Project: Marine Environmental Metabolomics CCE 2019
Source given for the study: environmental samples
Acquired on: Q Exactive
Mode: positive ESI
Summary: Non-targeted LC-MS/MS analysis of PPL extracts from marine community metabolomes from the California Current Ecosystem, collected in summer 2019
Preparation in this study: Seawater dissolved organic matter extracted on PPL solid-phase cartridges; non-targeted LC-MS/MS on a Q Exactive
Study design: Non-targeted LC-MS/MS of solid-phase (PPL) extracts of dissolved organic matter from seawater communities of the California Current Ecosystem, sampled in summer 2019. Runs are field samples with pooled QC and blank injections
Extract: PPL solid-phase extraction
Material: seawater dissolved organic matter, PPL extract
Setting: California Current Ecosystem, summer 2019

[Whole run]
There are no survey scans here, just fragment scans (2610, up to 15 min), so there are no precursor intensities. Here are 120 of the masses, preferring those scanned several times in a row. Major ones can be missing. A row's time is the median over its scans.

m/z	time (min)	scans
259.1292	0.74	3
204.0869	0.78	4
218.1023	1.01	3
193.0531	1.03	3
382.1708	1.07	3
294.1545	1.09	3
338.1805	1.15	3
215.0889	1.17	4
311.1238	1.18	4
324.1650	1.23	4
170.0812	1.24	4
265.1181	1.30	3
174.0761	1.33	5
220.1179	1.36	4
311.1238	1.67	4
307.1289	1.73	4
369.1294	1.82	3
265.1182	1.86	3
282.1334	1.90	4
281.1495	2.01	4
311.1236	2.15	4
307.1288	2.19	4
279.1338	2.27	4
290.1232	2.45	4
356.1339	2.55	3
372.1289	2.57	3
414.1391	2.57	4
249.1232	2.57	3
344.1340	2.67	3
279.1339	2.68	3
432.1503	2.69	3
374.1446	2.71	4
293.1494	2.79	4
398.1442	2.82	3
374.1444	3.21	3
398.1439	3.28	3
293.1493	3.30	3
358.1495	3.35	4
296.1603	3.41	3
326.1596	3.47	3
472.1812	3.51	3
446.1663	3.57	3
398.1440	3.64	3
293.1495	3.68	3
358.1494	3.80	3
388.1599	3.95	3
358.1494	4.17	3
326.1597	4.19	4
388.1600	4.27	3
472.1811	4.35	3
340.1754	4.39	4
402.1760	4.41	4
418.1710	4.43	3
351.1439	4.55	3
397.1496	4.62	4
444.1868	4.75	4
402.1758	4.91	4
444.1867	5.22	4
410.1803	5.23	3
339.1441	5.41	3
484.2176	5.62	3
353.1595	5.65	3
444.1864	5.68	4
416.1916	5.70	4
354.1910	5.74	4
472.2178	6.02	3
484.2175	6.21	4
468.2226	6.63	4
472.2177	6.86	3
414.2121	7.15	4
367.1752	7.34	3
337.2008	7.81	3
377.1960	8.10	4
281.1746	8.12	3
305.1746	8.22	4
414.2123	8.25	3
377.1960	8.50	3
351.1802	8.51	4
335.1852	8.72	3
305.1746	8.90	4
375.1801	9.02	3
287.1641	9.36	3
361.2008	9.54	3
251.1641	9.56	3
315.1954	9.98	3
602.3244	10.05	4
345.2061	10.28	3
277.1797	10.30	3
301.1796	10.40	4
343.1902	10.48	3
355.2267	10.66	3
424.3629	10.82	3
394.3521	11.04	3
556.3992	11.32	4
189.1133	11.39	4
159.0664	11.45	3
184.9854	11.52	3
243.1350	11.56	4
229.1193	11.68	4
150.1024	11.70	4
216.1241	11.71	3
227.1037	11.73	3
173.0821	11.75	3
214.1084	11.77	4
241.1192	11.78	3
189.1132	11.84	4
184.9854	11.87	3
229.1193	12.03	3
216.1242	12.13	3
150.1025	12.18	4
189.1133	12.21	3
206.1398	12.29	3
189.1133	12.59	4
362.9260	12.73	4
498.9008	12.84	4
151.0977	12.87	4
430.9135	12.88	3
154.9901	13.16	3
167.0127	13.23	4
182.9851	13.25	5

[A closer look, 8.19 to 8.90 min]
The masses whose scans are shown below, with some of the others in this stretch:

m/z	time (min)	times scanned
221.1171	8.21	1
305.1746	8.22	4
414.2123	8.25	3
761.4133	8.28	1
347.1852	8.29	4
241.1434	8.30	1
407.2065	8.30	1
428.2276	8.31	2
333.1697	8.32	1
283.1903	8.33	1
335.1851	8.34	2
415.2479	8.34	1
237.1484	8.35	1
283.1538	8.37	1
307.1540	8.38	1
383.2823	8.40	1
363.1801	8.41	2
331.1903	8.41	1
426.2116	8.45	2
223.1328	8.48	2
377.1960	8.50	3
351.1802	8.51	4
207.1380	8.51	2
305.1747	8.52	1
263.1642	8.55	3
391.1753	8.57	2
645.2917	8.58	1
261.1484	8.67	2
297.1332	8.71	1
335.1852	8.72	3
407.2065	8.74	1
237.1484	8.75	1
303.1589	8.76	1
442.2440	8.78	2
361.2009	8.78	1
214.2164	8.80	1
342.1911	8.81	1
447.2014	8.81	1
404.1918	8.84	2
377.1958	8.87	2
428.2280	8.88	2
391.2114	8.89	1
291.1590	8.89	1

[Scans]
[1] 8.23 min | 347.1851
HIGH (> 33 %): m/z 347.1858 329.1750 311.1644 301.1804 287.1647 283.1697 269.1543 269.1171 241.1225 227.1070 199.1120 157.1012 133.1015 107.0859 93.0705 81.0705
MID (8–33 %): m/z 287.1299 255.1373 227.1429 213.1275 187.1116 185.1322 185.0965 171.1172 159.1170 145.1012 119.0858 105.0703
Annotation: Composition C20H27O5+; not identified further. Confidence 0.99.
Annotated peaks: 81.0705 = C6H9+ | 93.0705 = C7H9+ | 105.0703 = C8H9+ | 107.0859 = C8H11+ | 119.0858 = C9H11+ | 159.1170 = C12H15+ | 171.1172 = C13H15+ | 185.0965 = C13H13O+ | 185.1322 = C14H17+ | 187.1116 = C13H15O+ | 199.1120 = C14H15O+ | 213.1275 = C15H17O+ | 227.1070 = C15H15O2+ | 227.1429 = C16H19O+ | 241.1225 = C16H17O2+ | 269.1171 = C17H17O3+ | 269.1543 = C18H21O2+ (C2H6O3 lost) | 283.1697 = C19H23O2+ (CH2O2 + H2O lost) | 287.1647 = C18H23O3+ (C2H4O2 lost) | 301.1804 = C19H25O3+ (CH2O2 lost) | 311.1644 = C20H23O3+ (2 H2O lost) | 329.1750 = C20H25O4+ (H2O lost) | 347.1858 = C20H27O5+ (precursor)

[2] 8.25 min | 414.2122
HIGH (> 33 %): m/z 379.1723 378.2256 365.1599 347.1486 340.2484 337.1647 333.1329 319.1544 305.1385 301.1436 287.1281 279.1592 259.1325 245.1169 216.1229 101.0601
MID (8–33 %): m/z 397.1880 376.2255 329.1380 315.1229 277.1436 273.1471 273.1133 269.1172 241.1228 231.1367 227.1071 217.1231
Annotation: Composition C20H32NO8+; not identified further. Confidence 0.99.
Annotated peaks: 101.0601 = C5H9O2+ | 216.1229 = C10H18NO4+ | 217.1231 = C14H17O2+ | 227.1071 = C15H15O2+ | 269.1172 = C17H17O3+ | 277.1436 = C16H21O4+ | 279.1592 = C16H23O4+ | 287.1281 = C17H19O4+ | 301.1436 = C18H21O4+ | 305.1385 = C17H21O5+ | 315.1229 = C18H19O5+ | 319.1544 = C18H23O5+ | 329.1380 = C19H21O5+ | 333.1329 = C18H21O6+ | 337.1647 = C18H25O6+ (C2H7NO2 lost) | 347.1486 = C19H23O6+ | 365.1599 = C19H25O7+ | 397.1880 = C20H29O8+ (NH3 lost)

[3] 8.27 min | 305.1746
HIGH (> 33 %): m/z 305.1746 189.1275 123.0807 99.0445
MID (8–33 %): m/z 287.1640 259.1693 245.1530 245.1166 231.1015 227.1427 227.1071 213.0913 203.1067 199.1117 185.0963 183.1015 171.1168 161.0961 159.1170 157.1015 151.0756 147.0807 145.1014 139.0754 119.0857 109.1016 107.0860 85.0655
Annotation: Composition C18H25O4+; not identified further. Confidence 1.00.
Annotated peaks: 85.0655 = C5H9O+ | 99.0445 = C5H7O2+ | 107.0860 = C8H11+ | 109.1016 = C8H13+ | 119.0857 = C9H11+ | 123.0807 = C8H11O+ | 139.0754 = C8H11O2+ | 147.0807 = C10H11O+ | 151.0756 = C9H11O2+ | 159.1170 = C12H15+ | 161.0961 = C11H13O+ | 171.1168 = C13H15+ | 183.1015 = C10H15O3+ | 185.0963 = C13H13O+ | 189.1275 = C13H17O+ | 199.1117 = C14H15O+ | 203.1067 = C13H15O2+ | 227.1071 = C15H15O2+ | 227.1427 = C16H19O+ (C2H6O3 lost) | 231.1015 = C14H15O3+ (C4H10O lost) | 259.1693 = C17H23O2+ (CH2O2 lost) | 287.1640 = C18H23O3+ (H2O lost) | 305.1746 = C18H25O4+ (precursor)

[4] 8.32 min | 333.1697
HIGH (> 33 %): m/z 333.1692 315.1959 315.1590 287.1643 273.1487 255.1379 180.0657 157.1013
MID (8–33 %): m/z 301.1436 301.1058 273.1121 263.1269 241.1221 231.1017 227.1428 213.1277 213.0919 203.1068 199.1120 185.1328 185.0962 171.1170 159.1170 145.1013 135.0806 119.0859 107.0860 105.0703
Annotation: Composition C19H25O5+; not identified further. Confidence 1.00.
Annotated peaks: 105.0703 = C8H9+ | 107.0860 = C8H11+ | 119.0859 = C9H11+ | 135.0806 = C9H11O+ | 159.1170 = C12H15+ | 171.1170 = C13H15+ | 185.0962 = C13H13O+ | 185.1328 = C14H17+ | 199.1120 = C14H15O+ | 203.1068 = C13H15O2+ | 213.0919 = C14H13O2+ | 213.1277 = C15H17O+ | 227.1428 = C16H19O+ | 231.1017 = C14H15O3+ | 241.1221 = C16H17O2+ (C3H8O3 lost) | 255.1379 = C17H19O2+ (C2H6O3 lost) | 273.1121 = C16H17O4+ (C3H8O lost) | 273.1487 = C17H21O3+ (C2H4O2 lost) | 287.1643 = C18H23O3+ (CH2O2 lost) | 301.1436 = C18H21O4+ (CH4O lost) | 315.1590 = C19H23O4+ (H2O lost) | 333.1692 = C19H25O5+ (precursor)

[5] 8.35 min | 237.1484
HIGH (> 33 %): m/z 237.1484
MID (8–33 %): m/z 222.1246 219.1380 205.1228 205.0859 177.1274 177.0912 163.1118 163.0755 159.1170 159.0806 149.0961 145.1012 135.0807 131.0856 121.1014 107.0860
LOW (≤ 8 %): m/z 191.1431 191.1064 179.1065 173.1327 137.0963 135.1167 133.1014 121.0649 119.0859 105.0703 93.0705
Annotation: Composition C14H21O3+; not identified further. Confidence 1.00.
Annotated peaks: 93.0705 = C7H9+ | 105.0703 = C8H9+ | 107.0860 = C8H11+ | 119.0859 = C9H11+ | 121.0649 = C8H9O+ | 121.1014 = C9H13+ | 131.0856 = C10H11+ | 135.0807 = C9H11O+ | 135.1167 = C10H15+ | 137.0963 = C9H13O+ | 149.0961 = C10H13O+ (C4H8O2 lost) | 159.0806 = C11H11O+ | 159.1170 = C12H15+ (C2H6O3 lost) | 163.0755 = C10H11O2+ (C4H10O lost) | 163.1118 = C11H15O+ (C3H6O2 lost) | 173.1327 = C13H17+ (CH2O2 + H2O lost) | 177.0912 = C11H13O2+ (C3H8O lost) | 177.1274 = C12H17O+ (C2H4O2 lost) | 179.1065 = C11H15O2+ (C3H6O lost) | 191.1064 = C12H15O2+ (C2H6O lost) | 191.1431 = C13H19O+ (CH2O2 lost) | 205.1228 = C13H17O2+ (CH4O lost) | 219.1380 = C14H19O2+ (H2O lost) | 222.1246 = C13H18O3+• | 237.1484 = C14H21O3+ (precursor)

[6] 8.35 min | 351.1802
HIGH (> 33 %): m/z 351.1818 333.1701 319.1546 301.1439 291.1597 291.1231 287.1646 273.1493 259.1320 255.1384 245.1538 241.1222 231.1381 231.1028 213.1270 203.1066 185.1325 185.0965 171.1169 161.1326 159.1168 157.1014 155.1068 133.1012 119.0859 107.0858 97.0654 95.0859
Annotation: Composition C19H27O6+; not identified further. Confidence 1.00.
Annotated peaks: 95.0859 = C7H11+ | 97.0654 = C6H9O+ | 107.0858 = C8H11+ | 119.0859 = C9H11+ | 155.1068 = C9H15O2+ | 159.1168 = C12H15+ | 161.1326 = C12H17+ | 171.1169 = C13H15+ | 185.0965 = C13H13O+ | 185.1325 = C14H17+ | 203.1066 = C13H15O2+ | 213.1270 = C15H17O+ | 231.1028 = C14H15O3+ | 231.1381 = C15H19O2+ | 241.1222 = C16H17O2+ | 245.1538 = C16H21O2+ | 255.1384 = C17H19O2+ | 273.1493 = C17H21O3+ (C2H6O3 lost) | 287.1646 = C18H23O3+ (CH2O2 + H2O lost) | 291.1231 = C16H19O5+ (C3H8O lost) | 291.1597 = C17H23O4+ (C2H4O2 lost) | 301.1439 = C18H21O4+ | 319.1546 = C18H23O5+ (CH4O lost) | 333.1701 = C19H25O5+ (H2O lost) | 351.1818 = C19H27O6+ (precursor)

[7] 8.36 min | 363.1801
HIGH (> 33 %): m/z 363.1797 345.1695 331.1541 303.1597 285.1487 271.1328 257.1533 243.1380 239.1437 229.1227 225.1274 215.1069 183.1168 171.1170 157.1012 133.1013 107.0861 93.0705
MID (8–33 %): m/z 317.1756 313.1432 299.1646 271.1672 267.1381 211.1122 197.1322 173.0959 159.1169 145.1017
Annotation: Composition C20H27O6+; not identified further. Confidence 1.00.
Annotated peaks: 93.0705 = C7H9+ | 107.0861 = C8H11+ | 159.1169 = C12H15+ | 171.1170 = C13H15+ | 183.1168 = C14H15+ | 197.1322 = C15H17+ | 211.1122 = C15H15O+ | 215.1069 = C14H15O2+ | 225.1274 = C16H17O+ | 229.1227 = C15H17O2+ | 239.1437 = C17H19O+ | 243.1380 = C16H19O2+ | 257.1533 = C17H21O2+ | 267.1381 = C18H19O2+ | 271.1328 = C17H19O3+ (C3H8O3 lost) | 285.1487 = C18H21O3+ (C2H6O3 lost) | 299.1646 = C19H23O3+ (CH2O2 + H2O lost) | 303.1597 = C18H23O4+ (C2H4O2 lost) | 313.1432 = C19H21O4+ | 317.1756 = C19H25O4+ (CH2O2 lost) | 331.1541 = C19H23O5+ (CH4O lost) | 345.1695 = C20H25O5+ (H2O lost) | 363.1797 = C20H27O6+ (precursor)

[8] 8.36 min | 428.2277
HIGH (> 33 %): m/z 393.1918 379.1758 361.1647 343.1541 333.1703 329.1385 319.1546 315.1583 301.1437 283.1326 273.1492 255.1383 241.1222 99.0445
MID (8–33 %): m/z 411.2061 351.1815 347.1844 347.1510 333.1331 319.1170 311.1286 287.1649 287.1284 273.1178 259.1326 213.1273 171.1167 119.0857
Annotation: C21H34NO8+; most likely C21H30O8 as [M+NH4]+. No structure assigned. Confidence 0.97.
Annotated peaks: 99.0445 = C5H7O2+ | 119.0857 = C9H11+ | 171.1167 = C13H15+ | 213.1273 = C15H17O+ | 283.1326 = C18H19O3+ | 287.1649 = C18H23O3+ | 301.1437 = C18H21O4+ | 311.1286 = C19H19O4+ | 319.1546 = C18H23O5+ | 329.1385 = C19H21O5+ | 333.1331 = C18H21O6+ | 333.1703 = C19H25O5+ | 343.1541 = C20H23O5+ | 347.1510 = C19H23O6+ | 351.1815 = C19H27O6+ (C2H7NO2 lost) | 361.1647 = C20H25O6+ | 379.1758 = C20H27O7+ | 393.1918 = C21H29O7+ (H2O + NH3 lost)

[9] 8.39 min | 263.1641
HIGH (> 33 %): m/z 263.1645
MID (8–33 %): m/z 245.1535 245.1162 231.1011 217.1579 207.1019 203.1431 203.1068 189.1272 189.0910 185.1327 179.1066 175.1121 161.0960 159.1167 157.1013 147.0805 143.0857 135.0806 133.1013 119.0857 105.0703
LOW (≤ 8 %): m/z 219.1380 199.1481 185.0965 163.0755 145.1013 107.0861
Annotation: Composition C16H23O3+; not identified further. Confidence 1.00.
Annotated peaks: 105.0703 = C8H9+ | 107.0861 = C8H11+ | 119.0857 = C9H11+ | 135.0806 = C9H11O+ | 143.0857 = C11H11+ | 147.0805 = C10H11O+ | 159.1167 = C12H15+ | 161.0960 = C11H13O+ | 163.0755 = C10H11O2+ | 175.1121 = C12H15O+ (C4H8O2 lost) | 179.1066 = C11H15O2+ (C5H8O lost) | 185.0965 = C13H13O+ | 185.1327 = C14H17+ (C2H6O3 lost) | 189.0910 = C12H13O2+ (C4H10O lost) | 189.1272 = C13H17O+ (C3H6O2 lost) | 199.1481 = C15H19+ (CH2O2 + H2O lost) | 203.1068 = C13H15O2+ (C3H8O lost) | 203.1431 = C14H19O+ (C2H4O2 lost) | 207.1019 = C12H15O3+ (C4H8 lost) | 219.1380 = C14H19O2+ (C2H4O lost) | 245.1535 = C16H21O2+ (H2O lost) | 263.1645 = C16H23O3+ (precursor)

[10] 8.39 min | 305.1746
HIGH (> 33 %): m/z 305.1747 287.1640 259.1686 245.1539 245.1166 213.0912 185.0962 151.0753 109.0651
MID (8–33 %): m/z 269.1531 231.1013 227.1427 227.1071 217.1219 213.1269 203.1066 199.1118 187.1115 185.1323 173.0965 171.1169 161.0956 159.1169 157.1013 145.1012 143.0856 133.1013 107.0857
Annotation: Composition C18H25O4+; not identified further. Confidence 1.00.
Annotated peaks: 107.0857 = C8H11+ | 109.0651 = C7H9O+ | 143.0856 = C11H11+ | 151.0753 = C9H11O2+ | 159.1169 = C12H15+ | 161.0956 = C11H13O+ | 171.1169 = C13H15+ | 185.0962 = C13H13O+ | 185.1323 = C14H17+ | 187.1115 = C13H15O+ | 199.1118 = C14H15O+ | 203.1066 = C13H15O2+ | 213.1269 = C15H17O+ (C3H8O3 lost) | 217.1219 = C14H17O2+ (C4H8O2 lost) | 227.1071 = C15H15O2+ | 227.1427 = C16H19O+ (C2H6O3 lost) | 231.1013 = C14H15O3+ (C4H10O lost) | 245.1539 = C16H21O2+ (C2H4O2 lost) | 287.1640 = C18H23O3+ (H2O lost) | 305.1747 = C18H25O4+ (precursor)

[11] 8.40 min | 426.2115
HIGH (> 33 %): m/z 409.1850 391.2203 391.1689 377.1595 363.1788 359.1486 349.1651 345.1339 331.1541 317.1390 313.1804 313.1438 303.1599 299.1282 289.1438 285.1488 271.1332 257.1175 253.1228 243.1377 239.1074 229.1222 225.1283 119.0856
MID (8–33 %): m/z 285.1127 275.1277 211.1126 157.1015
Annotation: C21H32NO8+; most likely C21H28O8 as [M+NH4]+. No structure assigned. Confidence 0.97.
Annotated peaks: 119.0856 = C9H11+ | 211.1126 = C15H15O+ | 225.1283 = C16H17O+ | 229.1222 = C15H17O2+ | 243.1377 = C16H19O2+ | 275.1277 = C16H19O4+ | 285.1488 = C18H21O3+ | 289.1438 = C17H21O4+ | 299.1282 = C18H19O4+ | 303.1599 = C18H23O4+ | 313.1438 = C19H21O4+ | 313.1804 = C20H25O3+ | 317.1390 = C18H21O5+ | 331.1541 = C19H23O5+ | 345.1339 = C19H21O6+ | 349.1651 = C19H25O6+ (C2H7NO2 lost) | 359.1486 = C20H23O6+ | 377.1595 = C20H25O7+

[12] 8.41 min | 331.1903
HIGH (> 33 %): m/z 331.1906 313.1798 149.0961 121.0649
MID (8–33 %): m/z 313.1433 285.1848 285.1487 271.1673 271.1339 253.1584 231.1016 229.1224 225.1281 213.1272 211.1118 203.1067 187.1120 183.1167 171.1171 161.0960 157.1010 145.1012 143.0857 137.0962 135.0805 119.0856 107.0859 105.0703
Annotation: Composition C20H27O4+; not identified further. Confidence 1.00.
Annotated peaks: 105.0703 = C8H9+ | 107.0859 = C8H11+ | 119.0856 = C9H11+ | 121.0649 = C8H9O+ | 135.0805 = C9H11O+ | 137.0962 = C9H13O+ | 143.0857 = C11H11+ | 149.0961 = C10H13O+ | 161.0960 = C11H13O+ | 171.1171 = C13H15+ | 183.1167 = C14H15+ | 187.1120 = C13H15O+ | 203.1067 = C13H15O2+ | 211.1118 = C15H15O+ | 213.1272 = C15H17O+ | 225.1281 = C16H17O+ | 229.1224 = C15H17O2+ | 231.1016 = C14H15O3+ | 253.1584 = C18H21O+ (C2H6O3 lost) | 271.1339 = C17H19O3+ (C3H8O lost) | 285.1487 = C18H21O3+ (C2H6O lost) | 285.1848 = C19H25O2+ (CH2O2 lost) | 313.1798 = C20H25O3+ (H2O lost) | 331.1906 = C20H27O4+ (precursor)

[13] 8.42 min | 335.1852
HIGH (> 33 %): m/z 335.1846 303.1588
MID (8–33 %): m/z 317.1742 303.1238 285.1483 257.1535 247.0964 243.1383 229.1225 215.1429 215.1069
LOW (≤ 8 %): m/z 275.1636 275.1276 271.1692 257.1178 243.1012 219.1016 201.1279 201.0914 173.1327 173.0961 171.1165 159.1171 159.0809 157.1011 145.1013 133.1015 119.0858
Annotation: Composition C19H27O5+; not identified further. Confidence 1.00.
Annotated peaks: 119.0858 = C9H11+ | 159.0809 = C11H11O+ | 159.1171 = C12H15+ | 171.1165 = C13H15+ | 173.1327 = C13H17+ | 201.0914 = C13H13O2+ | 201.1279 = C14H17O+ | 215.1069 = C14H15O2+ | 215.1429 = C15H19O+ | 219.1016 = C13H15O3+ | 229.1225 = C15H17O2+ | 243.1383 = C16H19O2+ (C3H8O3 lost) | 247.0964 = C14H15O4+ (C5H12O lost) | 257.1178 = C16H17O3+ | 257.1535 = C17H21O2+ (C2H6O3 lost) | 271.1692 = C18H23O2+ (CH2O2 + H2O lost) | 275.1276 = C16H19O4+ (C3H8O lost) | 285.1483 = C18H21O3+ | 303.1588 = C18H23O4+ (CH4O lost) | 335.1846 = C19H27O5+ (precursor)

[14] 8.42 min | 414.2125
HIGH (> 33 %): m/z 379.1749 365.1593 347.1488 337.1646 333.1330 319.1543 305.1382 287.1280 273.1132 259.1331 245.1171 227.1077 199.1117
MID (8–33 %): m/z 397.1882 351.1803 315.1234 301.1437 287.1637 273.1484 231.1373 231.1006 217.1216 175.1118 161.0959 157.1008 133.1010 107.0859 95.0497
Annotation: C20H32NO8+; most likely C20H28O8 as [M+NH4]+. No structure assigned. Confidence 0.95.
Annotated peaks: 95.0497 = C6H7O+ | 107.0859 = C8H11+ | 161.0959 = C11H13O+ | 175.1118 = C12H15O+ | 199.1117 = C14H15O+ | 227.1077 = C15H15O2+ | 273.1484 = C17H21O3+ | 287.1280 = C17H19O4+ | 301.1437 = C18H21O4+ | 305.1382 = C17H21O5+ | 315.1234 = C18H19O5+ | 319.1543 = C18H23O5+ | 333.1330 = C18H21O6+ | 337.1646 = C18H25O6+ (C2H7NO2 lost) | 347.1488 = C19H23O6+ | 351.1803 = C19H27O6+ (CH5NO2 lost) | 365.1593 = C19H25O7+ | 379.1749 = C20H27O7+ (H2O + NH3 lost)

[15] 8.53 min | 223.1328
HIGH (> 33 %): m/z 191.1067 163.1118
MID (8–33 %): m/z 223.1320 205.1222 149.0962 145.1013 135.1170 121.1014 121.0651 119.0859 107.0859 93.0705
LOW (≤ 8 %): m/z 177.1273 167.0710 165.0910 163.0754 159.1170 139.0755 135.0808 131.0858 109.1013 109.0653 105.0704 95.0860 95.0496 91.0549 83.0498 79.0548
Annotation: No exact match. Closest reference: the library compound, CCC1CC2C(=O)CCC2C(C(=O)N=C(C(=O)O)C(C)CC)C1 ([M+H]+ 322.2013), shifted by -99.0684 (-C5H9NO). 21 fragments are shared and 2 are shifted. So [M+H]+ of C13H18O3. The scaffold is a hypothesis.
Annotated peaks: 79.0548 = C6H7+ | 83.0498 = C5H7O+ | 91.0549 = C7H7+ | 93.0705 = C7H9+ | 95.0496 = C6H7O+ | 95.0860 = C7H11+ | 105.0704 = C8H9+ | 107.0859 = C8H11+ | 109.0653 = C7H9O+ | 119.0859 = C9H11+ | 121.0651 = C8H9O+ | 121.1014 = C9H13+ | 135.0808 = C9H11O+ (C4H8O2 lost) | 135.1170 = C10H15+ (C3H4O3 lost) | 163.1118 = C11H15O+ (C2H4O2 lost) | 177.1273 = C12H17O+ (CH2O2 lost) | 191.1067 = C12H15O2+ (CH4O lost) | 205.1222 = C13H17O2+ (H2O lost) | 223.1320 = C13H19O3+ (precursor)

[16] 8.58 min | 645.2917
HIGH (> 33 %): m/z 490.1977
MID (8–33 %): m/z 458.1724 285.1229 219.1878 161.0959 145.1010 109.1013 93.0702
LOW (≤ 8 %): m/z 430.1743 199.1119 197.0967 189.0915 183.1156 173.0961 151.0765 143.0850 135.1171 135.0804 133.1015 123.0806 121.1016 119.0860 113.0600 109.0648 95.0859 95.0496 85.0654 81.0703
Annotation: By mass alone: 135.1171 C10H15+, 135.0804 C9H11O+, 123.0806 C8H11O+, 121.1016 C9H13+, 119.0860 C9H11+, 113.0600 C6H9O2+, 109.1013 C8H13+, 109.0648 C7H9O+, 95.0859 C7H11+, 93.0702 C7H9+, 85.0654 C5H9O+, 81.0703 C6H9+. Candidate ion formulas, none certain: C30H52ClNaO9P+, score 0.17.

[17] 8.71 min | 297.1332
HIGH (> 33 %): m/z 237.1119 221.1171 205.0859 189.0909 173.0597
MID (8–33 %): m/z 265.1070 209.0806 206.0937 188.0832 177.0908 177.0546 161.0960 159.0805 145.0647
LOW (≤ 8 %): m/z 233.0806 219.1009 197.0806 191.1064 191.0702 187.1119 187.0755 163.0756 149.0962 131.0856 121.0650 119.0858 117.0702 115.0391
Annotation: C15H21O6+; most likely C15H20O6 as [M+H]+. No structure assigned. Confidence 0.90.
Annotated peaks: 115.0391 = C5H7O3+ | 117.0702 = C9H9+ | 121.0650 = C8H9O+ | 131.0856 = C10H11+ | 145.0647 = C10H9O+ | 149.0962 = C10H13O+ | 159.0805 = C11H11O+ | 161.0960 = C11H13O+ | 177.0546 = C10H9O3+ | 177.0908 = C11H13O2+ | 187.0755 = C12H11O2+ | 188.0832 = C12H12O2+• | 189.0909 = C12H13O2+ | 191.0702 = C11H11O3+ | 191.1064 = C12H15O2+ | 197.0806 = C10H13O4+ | 205.0859 = C12H13O3+ (C3H8O3 lost) | 206.0937 = C12H14O3+• | 209.0806 = C11H13O4+ (C4H8O2 lost) | 221.1171 = C13H17O3+ (C2H4O3 lost) | 233.0806 = C13H13O4+ | 237.1119 = C13H17O4+ (C2H4O2 lost) | 265.1070 = C14H17O5+ (CH4O lost)

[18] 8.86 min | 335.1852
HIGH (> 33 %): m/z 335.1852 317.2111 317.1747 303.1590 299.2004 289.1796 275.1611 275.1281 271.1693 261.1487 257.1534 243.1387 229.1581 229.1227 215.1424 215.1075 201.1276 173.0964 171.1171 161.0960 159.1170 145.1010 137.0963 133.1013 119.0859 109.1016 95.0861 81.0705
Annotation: Composition C19H27O5+; not identified further. Confidence 1.00.
Annotated peaks: 81.0705 = C6H9+ | 95.0861 = C7H11+ | 109.1016 = C8H13+ | 119.0859 = C9H11+ | 137.0963 = C9H13O+ | 159.1170 = C12H15+ | 161.0960 = C11H13O+ | 171.1171 = C13H15+ | 201.1276 = C14H17O+ | 215.1075 = C14H15O2+ | 229.1227 = C15H17O2+ | 243.1387 = C16H19O2+ (C3H8O3 lost) | 257.1534 = C17H21O2+ (C2H6O3 lost) | 261.1487 = C16H21O3+ (C3H6O2 lost) | 271.1693 = C18H23O2+ (CH2O2 + H2O lost) | 275.1281 = C16H19O4+ (C3H8O lost) | 289.1796 = C18H25O3+ (CH2O2 lost) | 303.1590 = C18H23O4+ (CH4O lost) | 317.1747 = C19H25O4+ (H2O lost) | 335.1852 = C19H27O5+ (precursor)

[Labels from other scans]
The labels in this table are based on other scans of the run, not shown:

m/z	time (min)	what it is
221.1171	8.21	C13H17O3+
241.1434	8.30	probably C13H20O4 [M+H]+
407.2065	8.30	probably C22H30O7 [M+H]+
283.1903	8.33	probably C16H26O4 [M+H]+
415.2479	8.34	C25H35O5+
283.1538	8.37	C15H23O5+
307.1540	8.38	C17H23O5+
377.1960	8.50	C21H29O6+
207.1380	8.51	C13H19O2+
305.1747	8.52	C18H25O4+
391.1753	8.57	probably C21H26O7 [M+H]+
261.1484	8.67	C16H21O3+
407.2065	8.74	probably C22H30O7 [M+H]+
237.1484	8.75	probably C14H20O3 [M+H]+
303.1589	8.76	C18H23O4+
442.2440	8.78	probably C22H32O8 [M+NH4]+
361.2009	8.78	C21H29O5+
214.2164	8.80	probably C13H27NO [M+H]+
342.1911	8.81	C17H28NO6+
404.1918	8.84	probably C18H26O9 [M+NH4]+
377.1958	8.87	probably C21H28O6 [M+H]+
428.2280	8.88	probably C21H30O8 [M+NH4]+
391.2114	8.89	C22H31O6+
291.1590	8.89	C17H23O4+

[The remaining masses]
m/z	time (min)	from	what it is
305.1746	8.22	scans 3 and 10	C18H25O4+
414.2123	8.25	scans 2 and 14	probably C20H28O8 [M+NH4]+
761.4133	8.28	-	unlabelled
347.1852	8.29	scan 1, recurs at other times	C20H27O5+ (perhaps background, or a peak's tail)
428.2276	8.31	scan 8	probably C21H30O8 [M+NH4]+
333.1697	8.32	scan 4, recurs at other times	C19H25O5+ (perhaps background, or a peak's tail)
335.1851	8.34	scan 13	C19H27O5+
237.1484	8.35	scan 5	C14H21O3+
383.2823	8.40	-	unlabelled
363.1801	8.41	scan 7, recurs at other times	C20H27O6+ (perhaps background, or a peak's tail)
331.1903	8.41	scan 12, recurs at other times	C20H27O4+ (perhaps background, or a peak's tail)
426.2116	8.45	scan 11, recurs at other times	probably C21H28O8 [M+NH4]+ (perhaps background, or a peak's tail)
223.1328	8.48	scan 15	probably C13H18O3 [M+H]+
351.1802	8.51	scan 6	C19H27O6+
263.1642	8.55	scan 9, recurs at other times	C16H23O3+ (perhaps background, or a peak's tail)
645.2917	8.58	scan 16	unlabelled
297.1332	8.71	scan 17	probably C15H20O6 [M+H]+
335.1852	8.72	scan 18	C19H27O5+
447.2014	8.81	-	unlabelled